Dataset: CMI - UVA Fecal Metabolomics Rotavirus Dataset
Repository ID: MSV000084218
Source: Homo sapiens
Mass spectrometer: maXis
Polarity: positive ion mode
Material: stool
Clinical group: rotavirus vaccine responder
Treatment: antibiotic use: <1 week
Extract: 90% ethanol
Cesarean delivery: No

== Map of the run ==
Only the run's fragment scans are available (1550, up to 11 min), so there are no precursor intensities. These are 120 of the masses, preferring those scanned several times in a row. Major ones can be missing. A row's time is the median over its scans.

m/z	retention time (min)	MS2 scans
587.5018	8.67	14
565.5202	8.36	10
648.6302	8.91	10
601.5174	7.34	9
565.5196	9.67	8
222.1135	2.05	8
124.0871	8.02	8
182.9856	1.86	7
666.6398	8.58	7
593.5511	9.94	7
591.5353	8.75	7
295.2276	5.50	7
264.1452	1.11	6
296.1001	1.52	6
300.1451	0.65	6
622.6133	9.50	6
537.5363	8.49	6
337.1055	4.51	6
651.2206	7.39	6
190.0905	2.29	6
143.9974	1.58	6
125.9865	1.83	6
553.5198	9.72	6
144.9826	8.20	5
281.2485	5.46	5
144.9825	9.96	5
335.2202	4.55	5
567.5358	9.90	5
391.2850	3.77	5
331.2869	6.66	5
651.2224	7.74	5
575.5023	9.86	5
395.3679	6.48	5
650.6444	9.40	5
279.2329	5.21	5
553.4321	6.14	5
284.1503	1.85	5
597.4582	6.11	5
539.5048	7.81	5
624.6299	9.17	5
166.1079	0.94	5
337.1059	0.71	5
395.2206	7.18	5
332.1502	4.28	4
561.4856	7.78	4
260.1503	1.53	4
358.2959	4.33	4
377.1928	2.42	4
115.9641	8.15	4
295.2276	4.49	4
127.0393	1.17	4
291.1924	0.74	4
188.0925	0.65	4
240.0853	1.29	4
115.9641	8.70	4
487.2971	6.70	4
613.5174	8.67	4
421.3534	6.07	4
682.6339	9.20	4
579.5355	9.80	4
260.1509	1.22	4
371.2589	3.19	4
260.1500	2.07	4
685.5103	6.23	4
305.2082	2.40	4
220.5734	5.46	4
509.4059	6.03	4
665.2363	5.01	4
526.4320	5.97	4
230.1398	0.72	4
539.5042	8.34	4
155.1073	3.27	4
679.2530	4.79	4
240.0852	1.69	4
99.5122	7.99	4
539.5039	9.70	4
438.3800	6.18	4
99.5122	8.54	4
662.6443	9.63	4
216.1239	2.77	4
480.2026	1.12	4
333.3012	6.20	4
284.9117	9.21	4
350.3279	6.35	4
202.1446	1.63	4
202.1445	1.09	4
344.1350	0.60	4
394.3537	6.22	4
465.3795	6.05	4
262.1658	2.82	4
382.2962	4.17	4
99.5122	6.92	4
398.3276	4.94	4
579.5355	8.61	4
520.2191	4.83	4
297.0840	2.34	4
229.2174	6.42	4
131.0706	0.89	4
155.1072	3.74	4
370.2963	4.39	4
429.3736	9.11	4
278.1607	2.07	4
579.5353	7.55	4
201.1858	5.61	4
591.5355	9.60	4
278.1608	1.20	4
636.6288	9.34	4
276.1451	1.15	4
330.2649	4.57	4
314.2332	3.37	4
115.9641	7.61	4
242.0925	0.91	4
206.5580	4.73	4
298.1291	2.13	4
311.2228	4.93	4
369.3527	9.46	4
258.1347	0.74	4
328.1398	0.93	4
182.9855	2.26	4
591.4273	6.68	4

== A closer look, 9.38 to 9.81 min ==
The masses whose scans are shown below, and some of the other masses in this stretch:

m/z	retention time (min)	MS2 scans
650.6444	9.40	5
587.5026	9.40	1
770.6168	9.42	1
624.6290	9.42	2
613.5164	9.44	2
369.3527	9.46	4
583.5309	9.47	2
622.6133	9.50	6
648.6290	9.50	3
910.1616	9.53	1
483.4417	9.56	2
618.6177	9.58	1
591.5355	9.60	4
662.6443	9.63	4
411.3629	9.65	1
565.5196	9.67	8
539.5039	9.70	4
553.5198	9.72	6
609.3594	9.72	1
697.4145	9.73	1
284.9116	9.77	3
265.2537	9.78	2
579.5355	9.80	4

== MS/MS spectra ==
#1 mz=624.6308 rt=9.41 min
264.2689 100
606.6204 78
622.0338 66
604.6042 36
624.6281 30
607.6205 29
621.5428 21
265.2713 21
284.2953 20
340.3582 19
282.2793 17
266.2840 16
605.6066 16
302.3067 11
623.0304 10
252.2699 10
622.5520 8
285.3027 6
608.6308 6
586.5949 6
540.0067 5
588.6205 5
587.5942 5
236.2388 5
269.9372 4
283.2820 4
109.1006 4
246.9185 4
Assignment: C40H82NO3+; most likely C40H81NO3 as [M+H]+. No structure assigned. Confidence 0.98.
Peak assignments:
- 109.1006 = C8H13+
- 236.2388 = C16H30N+
- 252.2699 = C17H34N+
- 264.2689 = C18H34N+
- 266.2840 = C18H36N+
- 282.2793 = C18H36NO+
- 284.2953 = C18H38NO+
- 302.3067 = C18H40NO2+
- 340.3582 = C22H46NO+
- 606.6204 = C40H80NO2+ loss of H2O
- 624.6281 = precursor

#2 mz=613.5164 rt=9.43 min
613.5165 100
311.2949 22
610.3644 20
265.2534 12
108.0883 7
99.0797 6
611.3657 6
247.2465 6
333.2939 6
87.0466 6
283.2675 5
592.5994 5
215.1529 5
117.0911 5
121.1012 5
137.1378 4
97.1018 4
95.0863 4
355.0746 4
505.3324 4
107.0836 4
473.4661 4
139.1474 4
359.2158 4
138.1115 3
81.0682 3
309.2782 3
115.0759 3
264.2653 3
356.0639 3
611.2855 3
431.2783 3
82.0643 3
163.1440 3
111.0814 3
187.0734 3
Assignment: Small ions: 163.1440 C7H19N2O2+, 121.1012 C9H13+, 115.0759 C6H11O2+, 111.0814 C7H11O+, 97.1018 C7H13+, 95.0863 C7H11+.

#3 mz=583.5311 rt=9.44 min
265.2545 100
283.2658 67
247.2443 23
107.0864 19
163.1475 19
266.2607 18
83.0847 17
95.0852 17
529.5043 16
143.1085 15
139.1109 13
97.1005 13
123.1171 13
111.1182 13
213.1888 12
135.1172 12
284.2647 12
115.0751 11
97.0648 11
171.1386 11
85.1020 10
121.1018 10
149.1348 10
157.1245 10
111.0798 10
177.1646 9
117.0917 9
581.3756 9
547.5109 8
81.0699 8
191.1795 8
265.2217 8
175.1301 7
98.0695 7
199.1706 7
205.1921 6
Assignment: C36H71O5+; most likely C36H70O5 as [M+H]+. No structure assigned. Confidence 0.78.
Peak assignments:
- 81.0699 = C6H9+
- 83.0847 = C6H11+
- 85.1020 = C6H13+
- 95.0852 = C7H11+
- 97.0648 = C6H9O+
- 97.1005 = C7H13+
- 107.0864 = C8H11+
- 111.0798 = C7H11O+
- 115.0751 = C6H11O2+
- 117.0917 = C6H13O2+
- 121.1018 = C9H13+
- 123.1171 = C9H15+
- 135.1172 = C10H15+
- 163.1475 = C12H19+
- 171.1386 = C10H19O2+
- 177.1646 = C13H21+
- 191.1795 = C14H23+
- 199.1706 = C12H23O2+
- 265.2545 = C18H33O+
- 547.5109 = C36H67O3+ loss of 2 H2O
Candidates for C36H70O5 [M+H]+, with the chance of each:
- 2-(12-hydroxyoctadecanoyloxy)octadecanoic acid, CCCCCCCCCCCCCCCCC(OC(=O)CCCCCCCCCCC(O)CCCCCC)C(=O)O (7%)
- 12-(12-hydroxyoctadecanoyloxy)octadecanoic acid, CCCCCCC(O)CCCCCCCCCCC(=O)OC(CCCCCC)CCCCCCCCCCC(=O)O (4%)
- none of these (89%)

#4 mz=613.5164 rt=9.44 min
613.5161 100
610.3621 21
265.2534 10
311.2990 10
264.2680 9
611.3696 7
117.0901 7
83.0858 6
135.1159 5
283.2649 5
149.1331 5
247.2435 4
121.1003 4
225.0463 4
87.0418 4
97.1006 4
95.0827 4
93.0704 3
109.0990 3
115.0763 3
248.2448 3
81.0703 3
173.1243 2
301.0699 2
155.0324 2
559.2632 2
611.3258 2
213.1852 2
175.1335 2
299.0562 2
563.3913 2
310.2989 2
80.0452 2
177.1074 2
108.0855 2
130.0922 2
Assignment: Small ions: 149.1331 C11H17+, 115.0763 C6H11O2+, 97.1006 C7H13+, 93.0704 C7H9+, 83.0858 C6H11+, 81.0703 C6H9+.

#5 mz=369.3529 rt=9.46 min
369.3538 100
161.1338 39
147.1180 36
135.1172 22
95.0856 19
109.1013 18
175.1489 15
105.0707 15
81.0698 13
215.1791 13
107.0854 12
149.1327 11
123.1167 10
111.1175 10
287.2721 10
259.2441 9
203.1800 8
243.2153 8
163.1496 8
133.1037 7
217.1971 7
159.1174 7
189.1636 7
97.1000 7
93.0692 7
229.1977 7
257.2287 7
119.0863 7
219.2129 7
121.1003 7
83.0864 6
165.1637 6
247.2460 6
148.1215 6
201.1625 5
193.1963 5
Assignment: Composition C27H45+; not identified further. Confidence 1.00. Likely class: Steroids and steroid derivatives.
Peak assignments:
- 81.0698 = C6H9+
- 83.0864 = C6H11+
- 93.0692 = C7H9+
- 95.0856 = C7H11+
- 105.0707 = C8H9+
- 107.0854 = C8H11+
- 109.1013 = C8H13+
- 111.1175 = C8H15+
- 119.0863 = C9H11+
- 123.1167 = C9H15+
- 135.1172 = C10H15+
- 147.1180 = C11H15+
- 149.1327 = C11H17+
- 159.1174 = C12H15+
- 165.1637 = C12H21+
- 175.1489 = C13H19+
- 189.1636 = C14H21+
- 193.1963 = C14H25+
- 203.1800 = C15H23+
- 215.1791 = C16H23+
- 369.3538 = precursor

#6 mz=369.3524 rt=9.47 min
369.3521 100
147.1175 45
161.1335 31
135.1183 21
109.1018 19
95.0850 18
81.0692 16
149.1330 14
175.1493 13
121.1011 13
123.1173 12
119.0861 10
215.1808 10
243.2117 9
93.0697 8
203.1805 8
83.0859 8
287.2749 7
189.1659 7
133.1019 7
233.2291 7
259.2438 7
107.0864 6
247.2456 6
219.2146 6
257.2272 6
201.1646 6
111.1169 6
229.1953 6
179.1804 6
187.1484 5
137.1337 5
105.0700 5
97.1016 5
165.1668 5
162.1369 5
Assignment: [M+H-H2O]+ of C27H46O; best candidate, uncertain: Cholesterol, CC(C)CCCC(C)C1CCC2C3CC=C4CC(O)CCC4(C)C3CCC12C. Confidence 0.60. Likely class: Steroids and steroid derivatives.
Peak assignments:
- 81.0692 = C6H9+
- 83.0859 = C6H11+
- 93.0697 = C7H9+
- 95.0850 = C7H11+
- 97.1016 = C7H13+
- 105.0700 = C8H9+
- 107.0864 = C8H11+
- 109.1018 = C8H13+
- 111.1169 = C8H15+
- 119.0861 = C9H11+
- 121.1011 = C9H13+
- 123.1173 = C9H15+
- 133.1019 = C10H13+
- 137.1337 = C10H17+
- 147.1175 = C11H15+
- 149.1330 = C11H17+
- 161.1335 = C12H17+
- 175.1493 = C13H19+
- 179.1804 = C13H23+
- 187.1484 = C14H19+
- 201.1646 = C15H21+
- 203.1805 = C15H23+
- 215.1808 = C16H23+
- 229.1953 = C17H25+
- 243.2117 = C18H27+
- 257.2272 = C19H29+
- 259.2438 = C19H31+
- 287.2749 = C21H35+ loss of C6H10
- 369.3521 = precursor
Candidates for C27H46O [M+H-H2O]+, with the chance of each:
- Cholesterol, CC(C)CCCC(C)C1CCC2C3CC=C4CC(O)CCC4(C)C3CCC12C (60%)
- none of these (40%)

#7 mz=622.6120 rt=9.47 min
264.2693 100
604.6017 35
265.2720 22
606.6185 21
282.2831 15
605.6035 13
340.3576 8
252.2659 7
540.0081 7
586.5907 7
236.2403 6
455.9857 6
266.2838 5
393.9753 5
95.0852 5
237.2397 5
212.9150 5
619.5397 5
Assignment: C40H80NO3+; most likely C40H79NO3 as [M+H]+. No structure assigned. Confidence 0.95. Likely class: Sphingolipids.
Peak assignments:
- 95.0852 = C7H11+
- 264.2693 = C18H34N+
- 266.2838 = C18H36N+
- 340.3576 = C22H46NO+
- 586.5907 = C40H76NO+ loss of 2 H2O
- 604.6017 = C40H78NO2+ loss of H2O

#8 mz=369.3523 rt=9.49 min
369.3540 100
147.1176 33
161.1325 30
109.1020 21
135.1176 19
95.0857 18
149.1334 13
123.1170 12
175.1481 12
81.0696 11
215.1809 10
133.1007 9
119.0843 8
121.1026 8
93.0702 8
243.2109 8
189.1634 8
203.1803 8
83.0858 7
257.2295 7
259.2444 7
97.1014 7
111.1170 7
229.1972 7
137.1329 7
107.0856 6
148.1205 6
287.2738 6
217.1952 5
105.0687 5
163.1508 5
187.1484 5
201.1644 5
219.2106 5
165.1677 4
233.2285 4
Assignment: Composition C27H45+; not identified further. Confidence 1.00. Likely class: Steroids and steroid derivatives.
Peak assignments:
- 81.0696 = C6H9+
- 83.0858 = C6H11+
- 93.0702 = C7H9+
- 95.0857 = C7H11+
- 97.1014 = C7H13+
- 107.0856 = C8H11+
- 109.1020 = C8H13+
- 111.1170 = C8H15+
- 123.1170 = C9H15+
- 133.1007 = C10H13+
- 135.1176 = C10H15+
- 137.1329 = C10H17+
- 147.1176 = C11H15+
- 149.1334 = C11H17+
- 161.1325 = C12H17+
- 175.1481 = C13H19+
- 187.1484 = C14H19+
- 189.1634 = C14H21+
- 201.1644 = C15H21+
- 203.1803 = C15H23+
- 215.1809 = C16H23+
- 217.1952 = C16H25+
- 219.2106 = C16H27+
- 243.2109 = C18H27+
- 287.2738 = C21H35+ loss of C6H10
- 369.3540 = precursor

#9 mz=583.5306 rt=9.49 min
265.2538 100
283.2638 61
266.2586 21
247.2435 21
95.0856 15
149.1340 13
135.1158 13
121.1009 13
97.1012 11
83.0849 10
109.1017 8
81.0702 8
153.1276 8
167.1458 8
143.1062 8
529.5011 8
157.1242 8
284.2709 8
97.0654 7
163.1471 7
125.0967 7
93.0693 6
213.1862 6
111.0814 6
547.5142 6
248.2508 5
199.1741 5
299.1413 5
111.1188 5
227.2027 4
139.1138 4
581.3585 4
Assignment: Composition C36H71O5+; not identified further. Confidence 0.99. Likely class: Fatty Acyls.
Peak assignments:
- 81.0702 = C6H9+
- 83.0849 = C6H11+
- 93.0693 = C7H9+
- 95.0856 = C7H11+
- 97.0654 = C6H9O+
- 97.1012 = C7H13+
- 109.1017 = C8H13+
- 111.0814 = C7H11O+
- 121.1009 = C9H13+
- 125.0967 = C8H13O+
- 143.1062 = C8H15O2+
- 153.1276 = C10H17O+
- 213.1862 = C13H25O2+
- 247.2435 = C18H31+
- 265.2538 = C18H33O+
- 283.2638 = C18H35O2+
- 529.5011 = C36H65O2+ loss of 3 H2O

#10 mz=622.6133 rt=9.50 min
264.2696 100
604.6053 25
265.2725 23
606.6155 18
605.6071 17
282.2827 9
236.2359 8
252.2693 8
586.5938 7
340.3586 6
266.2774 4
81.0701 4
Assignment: C40H80NO3+; most likely C40H79NO3 as [M+H]+. No structure assigned. Confidence 0.93. Likely class: Sphingolipids. A better scan would help confirm this.
Peak assignments:
- 81.0701 = C6H9+
- 252.2693 = C17H34N+
- 264.2696 = C18H34N+
- 340.3586 = C22H46NO+
- 586.5938 = C40H76NO+ loss of 2 H2O
- 604.6053 = C40H78NO2+ loss of H2O

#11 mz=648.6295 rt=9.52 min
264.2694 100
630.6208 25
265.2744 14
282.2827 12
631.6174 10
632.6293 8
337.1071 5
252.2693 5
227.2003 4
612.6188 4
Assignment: A weak lead: Cer 42:2;O2, C42H81NO3, [M+H]+. Confidence 0.58.
Peak assignments:
- 227.2003 = C14H27O2+
- 252.2693 = C17H34N+
- 264.2694 = C18H34N+
- 630.6208 = C42H80NO2+ loss of H2O

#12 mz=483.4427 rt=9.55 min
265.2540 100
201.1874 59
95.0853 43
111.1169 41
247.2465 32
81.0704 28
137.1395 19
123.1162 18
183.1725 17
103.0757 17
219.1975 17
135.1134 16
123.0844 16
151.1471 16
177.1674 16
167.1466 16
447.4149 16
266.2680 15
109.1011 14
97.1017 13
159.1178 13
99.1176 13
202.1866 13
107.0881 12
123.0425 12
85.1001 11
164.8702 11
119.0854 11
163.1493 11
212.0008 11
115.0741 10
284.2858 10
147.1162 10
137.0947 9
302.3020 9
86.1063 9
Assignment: Best ion formula, uncertain: C30H59O4+.

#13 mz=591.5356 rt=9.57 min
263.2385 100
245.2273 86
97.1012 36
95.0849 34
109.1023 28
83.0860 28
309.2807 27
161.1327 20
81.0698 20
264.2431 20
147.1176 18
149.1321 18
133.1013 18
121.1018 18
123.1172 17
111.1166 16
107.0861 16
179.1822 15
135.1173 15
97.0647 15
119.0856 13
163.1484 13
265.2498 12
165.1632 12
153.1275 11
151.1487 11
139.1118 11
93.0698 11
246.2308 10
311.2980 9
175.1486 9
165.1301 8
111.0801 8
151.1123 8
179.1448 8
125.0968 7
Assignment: Best ion formula, uncertain: C38H71O4+. Confidence 0.81. Likely class: Fatty Acyls.
Peak assignments:
- 81.0698 = C6H9+
- 83.0860 = C6H11+
- 93.0698 = C7H9+
- 95.0849 = C7H11+
- 97.0647 = C6H9O+
- 97.1012 = C7H13+
- 107.0861 = C8H11+
- 109.1023 = C8H13+
- 111.0801 = C7H11O+
- 111.1166 = C8H15+
- 119.0856 = C9H11+
- 121.1018 = C9H13+
- 123.1172 = C9H15+
- 125.0968 = C8H13O+
- 133.1013 = C10H13+
- 135.1173 = C10H15+
- 139.1118 = C9H15O+
- 147.1176 = C11H15+
- 149.1321 = C11H17+
- 151.1123 = C10H15O+
- 151.1487 = C11H19+
- 153.1275 = C10H17O+
- 161.1327 = C12H17+
- 163.1484 = C12H19+
- 165.1632 = C12H21+
- 175.1486 = C13H19+
- 245.2273 = C18H29+
- 263.2385 = C18H31O+
- 309.2807 = C20H37O2+

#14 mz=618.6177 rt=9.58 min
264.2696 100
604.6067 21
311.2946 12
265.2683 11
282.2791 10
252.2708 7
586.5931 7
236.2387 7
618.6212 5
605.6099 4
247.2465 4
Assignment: Best ion formula, uncertain: C41H80NO2+. Confidence 0.83. Likely class: Sphingolipids.
Peak assignments:
- 236.2387 = C16H30N+
- 264.2696 = C18H34N+
- 282.2791 = C18H36NO+
- 311.2946 = C20H39O2+
- 586.5931 = C40H76NO+ loss of CH4O
- 604.6067 = C40H78NO2+ loss of CH2
- 618.6212 = precursor

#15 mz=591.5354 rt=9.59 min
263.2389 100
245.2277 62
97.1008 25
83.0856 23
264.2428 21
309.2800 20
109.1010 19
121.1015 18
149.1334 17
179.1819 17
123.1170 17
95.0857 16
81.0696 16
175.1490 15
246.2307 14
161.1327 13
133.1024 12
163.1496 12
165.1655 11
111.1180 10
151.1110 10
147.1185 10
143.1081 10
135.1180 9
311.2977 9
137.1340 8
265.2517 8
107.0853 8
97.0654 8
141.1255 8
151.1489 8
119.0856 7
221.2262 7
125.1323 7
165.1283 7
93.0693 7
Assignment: Best ion formula, uncertain: C38H71O4+. Confidence 0.81. Likely class: Fatty Acyls.
Peak assignments:
- 81.0696 = C6H9+
- 83.0856 = C6H11+
- 93.0693 = C7H9+
- 95.0857 = C7H11+
- 97.0654 = C6H9O+
- 97.1008 = C7H13+
- 107.0853 = C8H11+
- 109.1010 = C8H13+
- 111.1180 = C8H15+
- 119.0856 = C9H11+
- 121.1015 = C9H13+
- 123.1170 = C9H15+
- 125.1323 = C9H17+
- 133.1024 = C10H13+
- 135.1180 = C10H15+
- 149.1334 = C11H17+
- 151.1489 = C11H19+
- 161.1327 = C12H17+
- 165.1283 = C11H17O+
- 175.1490 = C13H19+
- 221.2262 = C16H29+
- 245.2277 = C18H29+
- 263.2389 = C18H31O+
- 265.2517 = C18H33O+
- 309.2800 = C20H37O2+

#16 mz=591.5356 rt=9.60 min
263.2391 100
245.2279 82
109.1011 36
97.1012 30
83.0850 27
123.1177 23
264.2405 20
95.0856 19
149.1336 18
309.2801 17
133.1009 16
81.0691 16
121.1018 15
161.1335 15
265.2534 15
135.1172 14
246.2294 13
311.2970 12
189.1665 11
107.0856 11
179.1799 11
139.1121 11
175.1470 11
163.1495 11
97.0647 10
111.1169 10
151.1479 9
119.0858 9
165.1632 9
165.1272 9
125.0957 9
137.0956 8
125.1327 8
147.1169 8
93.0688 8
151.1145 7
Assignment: Best ion formula, uncertain: C38H71O4+. Confidence 0.81. Likely class: Fatty Acyls.
Peak assignments:
- 81.0691 = C6H9+
- 83.0850 = C6H11+
- 95.0856 = C7H11+
- 97.0647 = C6H9O+
- 97.1012 = C7H13+
- 107.0856 = C8H11+
- 109.1011 = C8H13+
- 111.1169 = C8H15+
- 119.0858 = C9H11+
- 121.1018 = C9H13+
- 123.1177 = C9H15+
- 125.0957 = C8H13O+
- 125.1327 = C9H17+
- 133.1009 = C10H13+
- 135.1172 = C10H15+
- 137.0956 = C9H13O+
- 139.1121 = C9H15O+
- 147.1169 = C11H15+
- 149.1336 = C11H17+
- 151.1479 = C11H19+
- 161.1335 = C12H17+
- 165.1272 = C11H17O+
- 165.1632 = C12H21+
- 179.1799 = C13H23+
- 245.2279 = C18H29+
- 265.2534 = C18H33O+
- 309.2801 = C20H37O2+

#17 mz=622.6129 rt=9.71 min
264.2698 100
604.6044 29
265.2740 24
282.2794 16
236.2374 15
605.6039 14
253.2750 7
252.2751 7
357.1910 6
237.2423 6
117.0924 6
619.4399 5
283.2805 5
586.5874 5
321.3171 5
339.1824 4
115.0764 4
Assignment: ceramide; Cer 18:1;O2/22:0; C40H79NO3; [M+H]+.
Peak assignments:
- 115.0764 = C6H11O2+
- 236.2374 = C16H30N+
- 264.2698 = C18H34N+
- 282.2794 = C18H36NO+
- 321.3171 = C22H41O+
- 604.6044 = C40H78NO2+ loss of H2O

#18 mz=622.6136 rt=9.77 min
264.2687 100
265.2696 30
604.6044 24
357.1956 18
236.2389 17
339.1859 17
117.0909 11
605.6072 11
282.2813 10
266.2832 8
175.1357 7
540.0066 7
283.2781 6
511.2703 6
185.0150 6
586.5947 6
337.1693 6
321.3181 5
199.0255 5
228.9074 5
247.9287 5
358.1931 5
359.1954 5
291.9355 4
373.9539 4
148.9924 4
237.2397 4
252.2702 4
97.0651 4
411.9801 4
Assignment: [M+H]+ of Cer 18:1;O2/22:0, C40H79NO3 (rule-based lipid annotation).
Peak assignments:
- 97.0651 = C6H9O+
- 117.0909 = C6H13O2+
- 236.2389 = C16H30N+
- 252.2702 = C17H34N+
- 264.2687 = C18H34N+
- 586.5947 = C40H76NO+ loss of 2 H2O
- 604.6044 = C40H78NO2+ loss of H2O

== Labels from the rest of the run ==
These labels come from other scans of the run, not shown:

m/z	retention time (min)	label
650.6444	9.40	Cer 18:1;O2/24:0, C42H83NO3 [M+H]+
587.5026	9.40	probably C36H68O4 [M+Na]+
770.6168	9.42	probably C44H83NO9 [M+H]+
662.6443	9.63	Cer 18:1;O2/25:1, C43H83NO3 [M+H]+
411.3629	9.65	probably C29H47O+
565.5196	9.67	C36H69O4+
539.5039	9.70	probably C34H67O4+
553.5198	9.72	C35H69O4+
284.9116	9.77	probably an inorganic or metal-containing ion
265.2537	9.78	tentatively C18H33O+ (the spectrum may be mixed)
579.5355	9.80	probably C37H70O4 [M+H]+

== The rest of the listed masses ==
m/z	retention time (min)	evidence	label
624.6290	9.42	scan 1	probably C40H81NO3 [M+H]+
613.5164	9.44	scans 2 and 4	unknown
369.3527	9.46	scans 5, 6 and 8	tentatively Cholesterol, C27H46O [M+H-H2O]+
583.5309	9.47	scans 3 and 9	probably C36H70O5 [M+H]+
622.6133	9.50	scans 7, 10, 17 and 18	Cer 18:1;O2/22:0, C40H79NO3 [M+H]+
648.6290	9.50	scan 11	tentatively Cer 42:2;O2, C42H81NO3 [M+H]+
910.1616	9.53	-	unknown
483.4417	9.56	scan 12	tentatively C30H59O4+
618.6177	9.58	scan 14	tentatively C41H80NO2+
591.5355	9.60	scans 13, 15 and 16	tentatively C38H71O4+
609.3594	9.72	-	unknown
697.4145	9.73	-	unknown